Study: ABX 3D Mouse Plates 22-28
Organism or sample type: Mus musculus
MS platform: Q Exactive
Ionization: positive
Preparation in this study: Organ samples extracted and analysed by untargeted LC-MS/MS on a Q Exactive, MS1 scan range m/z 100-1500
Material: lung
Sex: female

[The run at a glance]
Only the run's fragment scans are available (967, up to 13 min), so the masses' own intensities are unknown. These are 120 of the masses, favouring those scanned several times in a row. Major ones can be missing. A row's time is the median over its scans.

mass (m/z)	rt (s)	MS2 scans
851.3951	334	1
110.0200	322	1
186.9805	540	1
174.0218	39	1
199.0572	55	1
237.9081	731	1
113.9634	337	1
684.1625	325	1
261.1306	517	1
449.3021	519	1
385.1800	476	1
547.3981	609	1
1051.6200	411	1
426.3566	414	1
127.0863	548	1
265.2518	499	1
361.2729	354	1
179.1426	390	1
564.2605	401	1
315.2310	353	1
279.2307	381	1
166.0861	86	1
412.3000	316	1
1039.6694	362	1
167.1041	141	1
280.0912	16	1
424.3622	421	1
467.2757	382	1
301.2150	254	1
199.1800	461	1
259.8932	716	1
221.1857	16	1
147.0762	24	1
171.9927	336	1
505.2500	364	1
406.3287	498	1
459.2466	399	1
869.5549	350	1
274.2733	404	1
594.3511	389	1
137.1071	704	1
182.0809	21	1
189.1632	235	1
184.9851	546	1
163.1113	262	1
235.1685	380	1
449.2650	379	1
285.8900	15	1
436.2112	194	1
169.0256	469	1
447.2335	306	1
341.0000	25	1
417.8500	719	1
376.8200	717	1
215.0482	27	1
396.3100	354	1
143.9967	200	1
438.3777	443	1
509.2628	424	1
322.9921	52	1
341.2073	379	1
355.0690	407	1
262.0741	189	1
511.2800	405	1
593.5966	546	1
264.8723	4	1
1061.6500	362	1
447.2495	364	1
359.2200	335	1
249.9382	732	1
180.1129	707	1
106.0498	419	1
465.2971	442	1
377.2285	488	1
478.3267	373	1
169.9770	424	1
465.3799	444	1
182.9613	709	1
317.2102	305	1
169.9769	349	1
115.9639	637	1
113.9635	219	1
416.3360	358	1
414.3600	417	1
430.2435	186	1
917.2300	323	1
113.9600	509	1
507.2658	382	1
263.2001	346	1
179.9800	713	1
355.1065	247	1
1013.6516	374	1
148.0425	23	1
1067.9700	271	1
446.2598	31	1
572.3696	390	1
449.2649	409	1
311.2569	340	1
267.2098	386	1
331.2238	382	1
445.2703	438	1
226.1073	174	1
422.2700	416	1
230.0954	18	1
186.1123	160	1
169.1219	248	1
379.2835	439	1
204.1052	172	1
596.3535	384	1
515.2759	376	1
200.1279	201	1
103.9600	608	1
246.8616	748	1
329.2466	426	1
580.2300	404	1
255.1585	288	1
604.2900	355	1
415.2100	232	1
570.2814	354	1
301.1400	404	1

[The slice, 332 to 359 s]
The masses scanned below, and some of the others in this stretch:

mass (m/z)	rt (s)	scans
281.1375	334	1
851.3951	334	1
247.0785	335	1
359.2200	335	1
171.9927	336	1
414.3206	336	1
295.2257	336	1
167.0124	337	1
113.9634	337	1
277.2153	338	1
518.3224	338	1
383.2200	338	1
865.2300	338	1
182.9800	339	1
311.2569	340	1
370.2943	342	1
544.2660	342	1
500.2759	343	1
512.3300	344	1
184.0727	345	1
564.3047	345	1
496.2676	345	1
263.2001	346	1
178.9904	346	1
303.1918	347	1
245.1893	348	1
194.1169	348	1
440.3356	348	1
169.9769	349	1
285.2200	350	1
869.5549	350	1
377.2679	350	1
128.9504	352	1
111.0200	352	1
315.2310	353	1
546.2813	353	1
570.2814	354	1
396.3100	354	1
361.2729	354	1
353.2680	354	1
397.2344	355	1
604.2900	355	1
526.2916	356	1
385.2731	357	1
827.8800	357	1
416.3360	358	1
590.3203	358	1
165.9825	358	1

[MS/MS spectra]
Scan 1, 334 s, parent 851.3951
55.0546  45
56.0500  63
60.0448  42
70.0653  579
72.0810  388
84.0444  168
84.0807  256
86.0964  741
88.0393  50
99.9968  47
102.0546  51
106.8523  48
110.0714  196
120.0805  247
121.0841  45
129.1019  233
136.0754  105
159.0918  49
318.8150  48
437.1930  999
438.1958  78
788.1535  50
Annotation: Small ions: 136.0754 C8H10NO+, 129.1019 C6H13N2O+, 120.0805 C8H10N+, 110.0714 C5H8N3+, 102.0546 C4H8NO2+, 88.0393 C3H6NO2+, 86.0964 C5H12N+, 84.0807 C5H10N+, 84.0444 C4H6NO+, 72.0810 C4H10N+, 70.0653 C4H8N+, 56.0500 C3H6N+. Often a marker: 120.0805 (phenylalanine immonium), 110.0714 (histidine immonium), 86.0964 (leucine or isoleucine immonium); isomers are possible.

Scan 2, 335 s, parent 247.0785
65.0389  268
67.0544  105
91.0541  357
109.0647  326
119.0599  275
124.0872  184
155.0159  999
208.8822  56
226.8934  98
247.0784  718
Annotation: [M+H]+ of C14H14O2S, probably 1-methyl-4-(4-methylphenyl)sulfonylbenzene, Cc1ccc(S(=O)(=O)c2ccc(C)cc2)cc1. (p = 0.75). Class: Benzene and substituted derivatives.
Peak formulas, by exact mass:
247.0784: C14H15O2S+ precursor
155.0159: C7H7O2S+ (piece *S(=O)(=O)c1ccc(C)cc1)
109.0647: C7H9O+
91.0541: C7H7+ (piece *c1ccc(C)cc1)
67.0544: C5H7+
65.0389: C5H5+
Candidates for C14H14O2S [M+H]+, with the chance of each:
1-methyl-4-(4-methylphenyl)sulfonylbenzene, Cc1ccc(S(=O)(=O)c2ccc(C)cc2)cc1 (75%)
not listed (25%)

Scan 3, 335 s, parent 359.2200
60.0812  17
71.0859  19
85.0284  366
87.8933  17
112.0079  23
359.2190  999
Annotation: Small ions: 85.0284 C4H5O2+, 71.0859 C5H11+. Often a marker: 85.0284 (the acylcarnitine marker); isomers are possible.

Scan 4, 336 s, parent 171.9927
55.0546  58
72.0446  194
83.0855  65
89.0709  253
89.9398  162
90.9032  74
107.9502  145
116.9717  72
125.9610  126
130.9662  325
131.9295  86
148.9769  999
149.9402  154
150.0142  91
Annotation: Likely inorganic or metal-containing ion. (p = 0.80)

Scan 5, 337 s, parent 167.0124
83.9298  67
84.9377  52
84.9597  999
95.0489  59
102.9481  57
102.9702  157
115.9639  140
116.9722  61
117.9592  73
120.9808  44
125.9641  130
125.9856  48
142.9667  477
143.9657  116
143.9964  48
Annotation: Likely inorganic or metal-containing ion. (p = 0.80)

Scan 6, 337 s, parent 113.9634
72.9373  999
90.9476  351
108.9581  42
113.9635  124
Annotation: Reads as iron adduct ion (FeC2H4NO+). (p = 0.97)

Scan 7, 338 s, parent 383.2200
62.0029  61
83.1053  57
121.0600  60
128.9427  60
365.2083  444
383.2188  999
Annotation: Ion formula probably C22H32NaO4+. This scan alone may not settle the call. (p = 0.65).
Peak formulas, by exact mass:
383.2188: C22H32NaO4+ precursor
365.2083: C22H30NaO3+

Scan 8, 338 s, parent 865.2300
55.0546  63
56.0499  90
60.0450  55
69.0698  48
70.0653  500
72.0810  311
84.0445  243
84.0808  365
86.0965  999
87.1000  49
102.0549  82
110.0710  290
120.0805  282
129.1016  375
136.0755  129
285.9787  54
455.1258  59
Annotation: Small ions: 136.0755 C8H10NO+, 120.0805 C8H10N+, 110.0710 C5H8N3+, 102.0549 C4H8NO2+, 86.0965 C5H12N+, 84.0808 C5H10N+, 84.0445 C4H6NO+, 72.0810 C4H10N+, 70.0653 C4H8N+, 56.0499 C3H6N+, 55.0546 C4H7+. Often a marker: 120.0805 (phenylalanine immonium), 110.0710 (histidine immonium), 86.0965 (leucine or isoleucine immonium); isomers are possible.

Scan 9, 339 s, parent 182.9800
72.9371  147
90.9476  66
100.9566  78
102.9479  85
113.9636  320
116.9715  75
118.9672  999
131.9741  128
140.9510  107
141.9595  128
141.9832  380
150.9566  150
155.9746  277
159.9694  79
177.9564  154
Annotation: Likely inorganic or metal-containing ion. (p = 0.80)

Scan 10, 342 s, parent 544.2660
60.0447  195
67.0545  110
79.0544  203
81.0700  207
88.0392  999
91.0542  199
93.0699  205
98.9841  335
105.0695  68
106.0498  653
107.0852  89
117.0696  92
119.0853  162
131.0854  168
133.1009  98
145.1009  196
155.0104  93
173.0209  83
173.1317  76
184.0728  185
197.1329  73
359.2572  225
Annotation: Likely the lipid LPS 20:5 (C26H42NO9P, [M+H]+). (p = 0.71).
Peak formulas, by exact mass:
359.2572: C23H35O3+
197.1329: C15H17+
184.0728: C5H15NO4P+
173.1317: C13H17+
173.0209: C3H10O6P+
155.0104: C3H8O5P+
145.1009: C11H13+
133.1009: C10H13+
131.0854: C10H11+
119.0853: C9H11+
117.0696: C9H9+
107.0852: C8H11+
106.0498: C3H8NO3+
105.0695: C8H9+
98.9841: H4O4P+
93.0699: C7H9+
91.0542: C7H7+
88.0392: C3H6NO2+
81.0700: C6H9+
79.0544: C6H7+
67.0545: C5H7+
60.0447: C2H6NO+

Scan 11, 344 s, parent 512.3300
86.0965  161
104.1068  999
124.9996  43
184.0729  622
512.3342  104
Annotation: Small ions: 104.1068 C5H14NO+, 86.0965 C5H12N+. Often a marker: 104.1068 (choline); isomers are possible.

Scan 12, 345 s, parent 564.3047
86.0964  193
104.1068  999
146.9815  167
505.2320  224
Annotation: A weak lead: LPC 20:5, C28H48NO7P, [M+Na]+. (p = 0.51).
Peak formulas, by exact mass:
505.2320: C25H39NaO7P+
146.9815: C2H5NaO4P+
104.1068: C5H14NO+
86.0964: C5H12N+

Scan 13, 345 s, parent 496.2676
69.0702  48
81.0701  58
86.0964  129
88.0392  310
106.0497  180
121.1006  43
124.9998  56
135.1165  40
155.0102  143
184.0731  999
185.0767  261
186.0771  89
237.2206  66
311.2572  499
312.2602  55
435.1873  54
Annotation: A weak lead: LPS 16:1, C22H42NO9P, [M+H]+. (p = 0.56).
Peak formulas, by exact mass:
311.2572: C19H35O3+
237.2206: C16H29O+
184.0731: C5H15NO4P+
155.0102: C3H8O5P+
135.1165: C10H15+
124.9998: C2H6O4P+
121.1006: C9H13+
106.0497: C3H8NO3+
88.0392: C3H6NO2+
86.0964: C5H12N+
81.0701: C6H9+
69.0702: C5H9+

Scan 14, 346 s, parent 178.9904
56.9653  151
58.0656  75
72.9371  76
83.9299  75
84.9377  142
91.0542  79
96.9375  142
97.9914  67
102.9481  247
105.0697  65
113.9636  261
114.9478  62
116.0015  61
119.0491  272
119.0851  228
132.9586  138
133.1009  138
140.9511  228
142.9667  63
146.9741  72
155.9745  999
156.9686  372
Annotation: Likely inorganic or metal-containing ion. (p = 0.80)

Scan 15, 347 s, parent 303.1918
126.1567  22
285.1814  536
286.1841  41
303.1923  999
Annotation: Ion formula probably C17H28NaO3+. (p = 0.84).
Peak formulas, by exact mass:
303.1923: C17H28NaO3+ precursor
285.1814: C17H26NaO2+

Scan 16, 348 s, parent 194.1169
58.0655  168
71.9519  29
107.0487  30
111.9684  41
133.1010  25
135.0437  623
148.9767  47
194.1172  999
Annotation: [M]+ of C11H16NO2; best candidate, uncertain: (4-carboxyphenyl)methyl-trimethylazanium, C[N+](C)(C)Cc1ccc(C(=O)O)cc1. (p = 0.56).
Peak formulas, by exact mass:
194.1172: C11H16NO2+ precursor
135.0437: C8H7O2+
133.1010: C10H13+
107.0487: C7H7O+
58.0655: C3H8N+
Candidates for C11H16NO2 [M]+, with the chance of each:
(4-carboxyphenyl)methyl-trimethylazanium, C[N+](C)(C)Cc1ccc(C(=O)O)cc1 (56%)
(3-carboxyphenyl)methyl-trimethylazanium, C[N+](C)(C)Cc1cccc(C(=O)O)c1 (6%)
not listed (38%)

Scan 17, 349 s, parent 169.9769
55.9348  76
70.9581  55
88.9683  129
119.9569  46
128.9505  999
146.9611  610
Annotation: Likely inorganic or metal-containing ion. (p = 0.80)

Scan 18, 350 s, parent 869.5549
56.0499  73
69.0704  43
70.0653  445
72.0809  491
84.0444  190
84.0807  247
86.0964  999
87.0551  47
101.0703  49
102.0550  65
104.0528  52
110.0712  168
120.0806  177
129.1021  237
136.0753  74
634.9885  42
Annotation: Small ions: 136.0753 C8H10NO+, 129.1021 C6H13N2O+, 120.0806 C8H10N+, 110.0712 C5H8N3+, 102.0550 C4H8NO2+, 86.0964 C5H12N+, 84.0807 C5H10N+, 84.0444 C4H6NO+, 72.0809 C4H10N+, 70.0653 C4H8N+, 56.0499 C3H6N+. Often a marker: 120.0806 (phenylalanine immonium), 110.0712 (histidine immonium), 86.0964 (leucine or isoleucine immonium); isomers are possible.

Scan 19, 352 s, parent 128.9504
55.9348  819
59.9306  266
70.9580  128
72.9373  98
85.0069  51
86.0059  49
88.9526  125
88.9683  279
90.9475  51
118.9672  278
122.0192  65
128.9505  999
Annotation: Likely inorganic or metal-containing ion. (p = 0.80)

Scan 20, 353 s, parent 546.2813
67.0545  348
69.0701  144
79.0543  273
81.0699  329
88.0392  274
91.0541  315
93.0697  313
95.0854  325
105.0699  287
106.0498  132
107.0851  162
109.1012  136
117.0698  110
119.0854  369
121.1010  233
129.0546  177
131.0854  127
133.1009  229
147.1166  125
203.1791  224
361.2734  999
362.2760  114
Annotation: A weak lead: LPS 20:4, C26H44NO9P, [M+H]+. (p = 0.54).
Peak formulas, by exact mass:
361.2734: C23H37O3+
203.1791: C15H23+
147.1166: C11H15+
133.1009: C10H13+
131.0854: C10H11+
129.0546: C6H9O3+
121.1010: C9H13+
119.0854: C9H11+
117.0698: C9H9+
109.1012: C8H13+
107.0851: C8H11+
106.0498: C3H8NO3+
105.0699: C8H9+
95.0854: C7H11+
93.0697: C7H9+
91.0541: C7H7+
88.0392: C3H6NO2+
81.0699: C6H9+
79.0543: C6H7+
69.0701: C5H9+
67.0545: C5H7+

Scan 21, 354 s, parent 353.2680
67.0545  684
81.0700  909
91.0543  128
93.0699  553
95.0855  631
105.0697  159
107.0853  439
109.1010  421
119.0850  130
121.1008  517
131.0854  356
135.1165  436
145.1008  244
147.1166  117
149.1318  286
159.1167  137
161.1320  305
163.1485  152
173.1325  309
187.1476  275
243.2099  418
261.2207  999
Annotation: A weak lead: MG 18:3, C21H36O4, [M+H]+. (p = 0.57).
Peak formulas, by exact mass:
261.2207: C18H29O+
243.2099: C18H27+
187.1476: C14H19+
173.1325: C13H17+
163.1485: C12H19+
161.1320: C12H17+
159.1167: C12H15+
149.1318: C11H17+
147.1166: C11H15+
145.1008: C11H13+
135.1165: C10H15+
131.0854: C10H11+
121.1008: C9H13+
119.0850: C9H11+
109.1010: C8H13+
107.0853: C8H11+
105.0697: C8H9+
95.0855: C7H11+
93.0699: C7H9+
91.0543: C7H7+
81.0700: C6H9+
67.0545: C5H7+

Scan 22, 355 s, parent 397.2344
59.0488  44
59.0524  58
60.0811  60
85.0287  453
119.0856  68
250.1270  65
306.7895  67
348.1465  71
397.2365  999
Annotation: Ion formula probably C23H34NaO4+. (p = 0.54).
Peak formulas, by exact mass:
397.2365: C23H34NaO4+ precursor
119.0856: C9H11+
85.0287: C4H5O2+
59.0488: C3H7O+
Candidates for C23H34O4 [M+Na]+, with the chance of each:
C=C1C(=O)C23C4CC5C(C)(C)CCC(O)C5(C)C2CCC1C3OC(C)(C)O4 (30%)
not listed (70%)

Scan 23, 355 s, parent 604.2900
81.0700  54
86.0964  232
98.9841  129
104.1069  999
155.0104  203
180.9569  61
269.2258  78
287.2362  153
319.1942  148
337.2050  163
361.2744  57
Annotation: Small ions: 104.1069 C5H14NO+, 86.0964 C5H12N+, 81.0700 C6H9+. Often a marker: 104.1069 (choline), 86.0964 (leucine or isoleucine immonium); isomers are possible.

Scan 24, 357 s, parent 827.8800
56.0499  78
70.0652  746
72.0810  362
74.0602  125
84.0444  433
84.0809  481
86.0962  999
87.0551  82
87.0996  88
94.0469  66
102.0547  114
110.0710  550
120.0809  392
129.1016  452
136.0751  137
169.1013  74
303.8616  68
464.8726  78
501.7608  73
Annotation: Small ions: 169.1013 C13H13+, 120.0809 C8H10N+, 110.0710 C5H8N3+, 102.0547 C4H8NO2+, 87.0551 C3H7N2O+, 86.0962 C5H12N+, 84.0809 C5H10N+, 84.0444 C4H6NO+, 74.0602 C3H8NO+, 72.0810 C4H10N+, 70.0652 C4H8N+, 56.0499 C3H6N+. Often a marker: 120.0809 (phenylalanine immonium), 110.0710 (histidine immonium), 86.0962 (leucine or isoleucine immonium); isomers are possible.

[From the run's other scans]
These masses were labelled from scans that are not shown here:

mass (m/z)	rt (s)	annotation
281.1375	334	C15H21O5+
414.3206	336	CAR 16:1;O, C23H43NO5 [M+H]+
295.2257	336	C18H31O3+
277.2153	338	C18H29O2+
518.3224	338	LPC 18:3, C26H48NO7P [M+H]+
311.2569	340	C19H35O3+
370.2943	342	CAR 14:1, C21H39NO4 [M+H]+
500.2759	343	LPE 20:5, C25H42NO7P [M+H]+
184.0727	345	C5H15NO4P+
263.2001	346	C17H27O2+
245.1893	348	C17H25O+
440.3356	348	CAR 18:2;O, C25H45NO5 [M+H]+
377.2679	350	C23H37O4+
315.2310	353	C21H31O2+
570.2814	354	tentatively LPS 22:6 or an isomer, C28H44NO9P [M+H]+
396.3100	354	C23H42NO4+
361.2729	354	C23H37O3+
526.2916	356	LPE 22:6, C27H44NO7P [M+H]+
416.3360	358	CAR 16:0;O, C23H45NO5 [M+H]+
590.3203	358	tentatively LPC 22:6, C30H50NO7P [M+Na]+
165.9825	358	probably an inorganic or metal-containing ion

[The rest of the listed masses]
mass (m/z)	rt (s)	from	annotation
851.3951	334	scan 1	unassigned
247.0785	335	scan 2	likely 1-methyl-4-(4-methylphenyl)sulfonylbenzene, C14H14O2S [M+H]+, usually a lab contaminant
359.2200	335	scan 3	unassigned
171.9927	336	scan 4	probably an inorganic or metal-containing ion
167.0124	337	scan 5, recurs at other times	probably an inorganic or metal-containing ion (perhaps background, or a peak's tail)
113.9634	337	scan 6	probably an iron adduct ion
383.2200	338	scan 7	tentatively C22H32NaO4+
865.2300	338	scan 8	unassigned
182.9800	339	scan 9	probably an inorganic or metal-containing ion
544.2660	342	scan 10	likely LPS 20:5, C26H42NO9P [M+H]+
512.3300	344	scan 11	unassigned
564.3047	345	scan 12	tentatively LPC 20:5, C28H48NO7P [M+Na]+
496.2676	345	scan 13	tentatively LPS 16:1, C22H42NO9P [M+H]+
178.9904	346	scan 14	probably an inorganic or metal-containing ion
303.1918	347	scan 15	tentatively C17H28NaO3+
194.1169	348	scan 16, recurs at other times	tentatively (4-carboxyphenyl)methyl-trimethylazanium, C11H16NO2 [M]+, usually a lab contaminant (perhaps background, or a peak's tail)
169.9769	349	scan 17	probably an inorganic or metal-containing ion
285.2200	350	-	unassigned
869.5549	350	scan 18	unassigned
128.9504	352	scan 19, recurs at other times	probably an inorganic or metal-containing ion (perhaps background, or a peak's tail)
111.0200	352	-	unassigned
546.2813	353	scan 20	tentatively LPS 20:4, C26H44NO9P [M+H]+
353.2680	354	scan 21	tentatively MG 18:3, C21H36O4 [M+H]+
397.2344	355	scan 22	tentatively C23H34NaO4+
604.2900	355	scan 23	unassigned
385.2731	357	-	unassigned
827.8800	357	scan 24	unassigned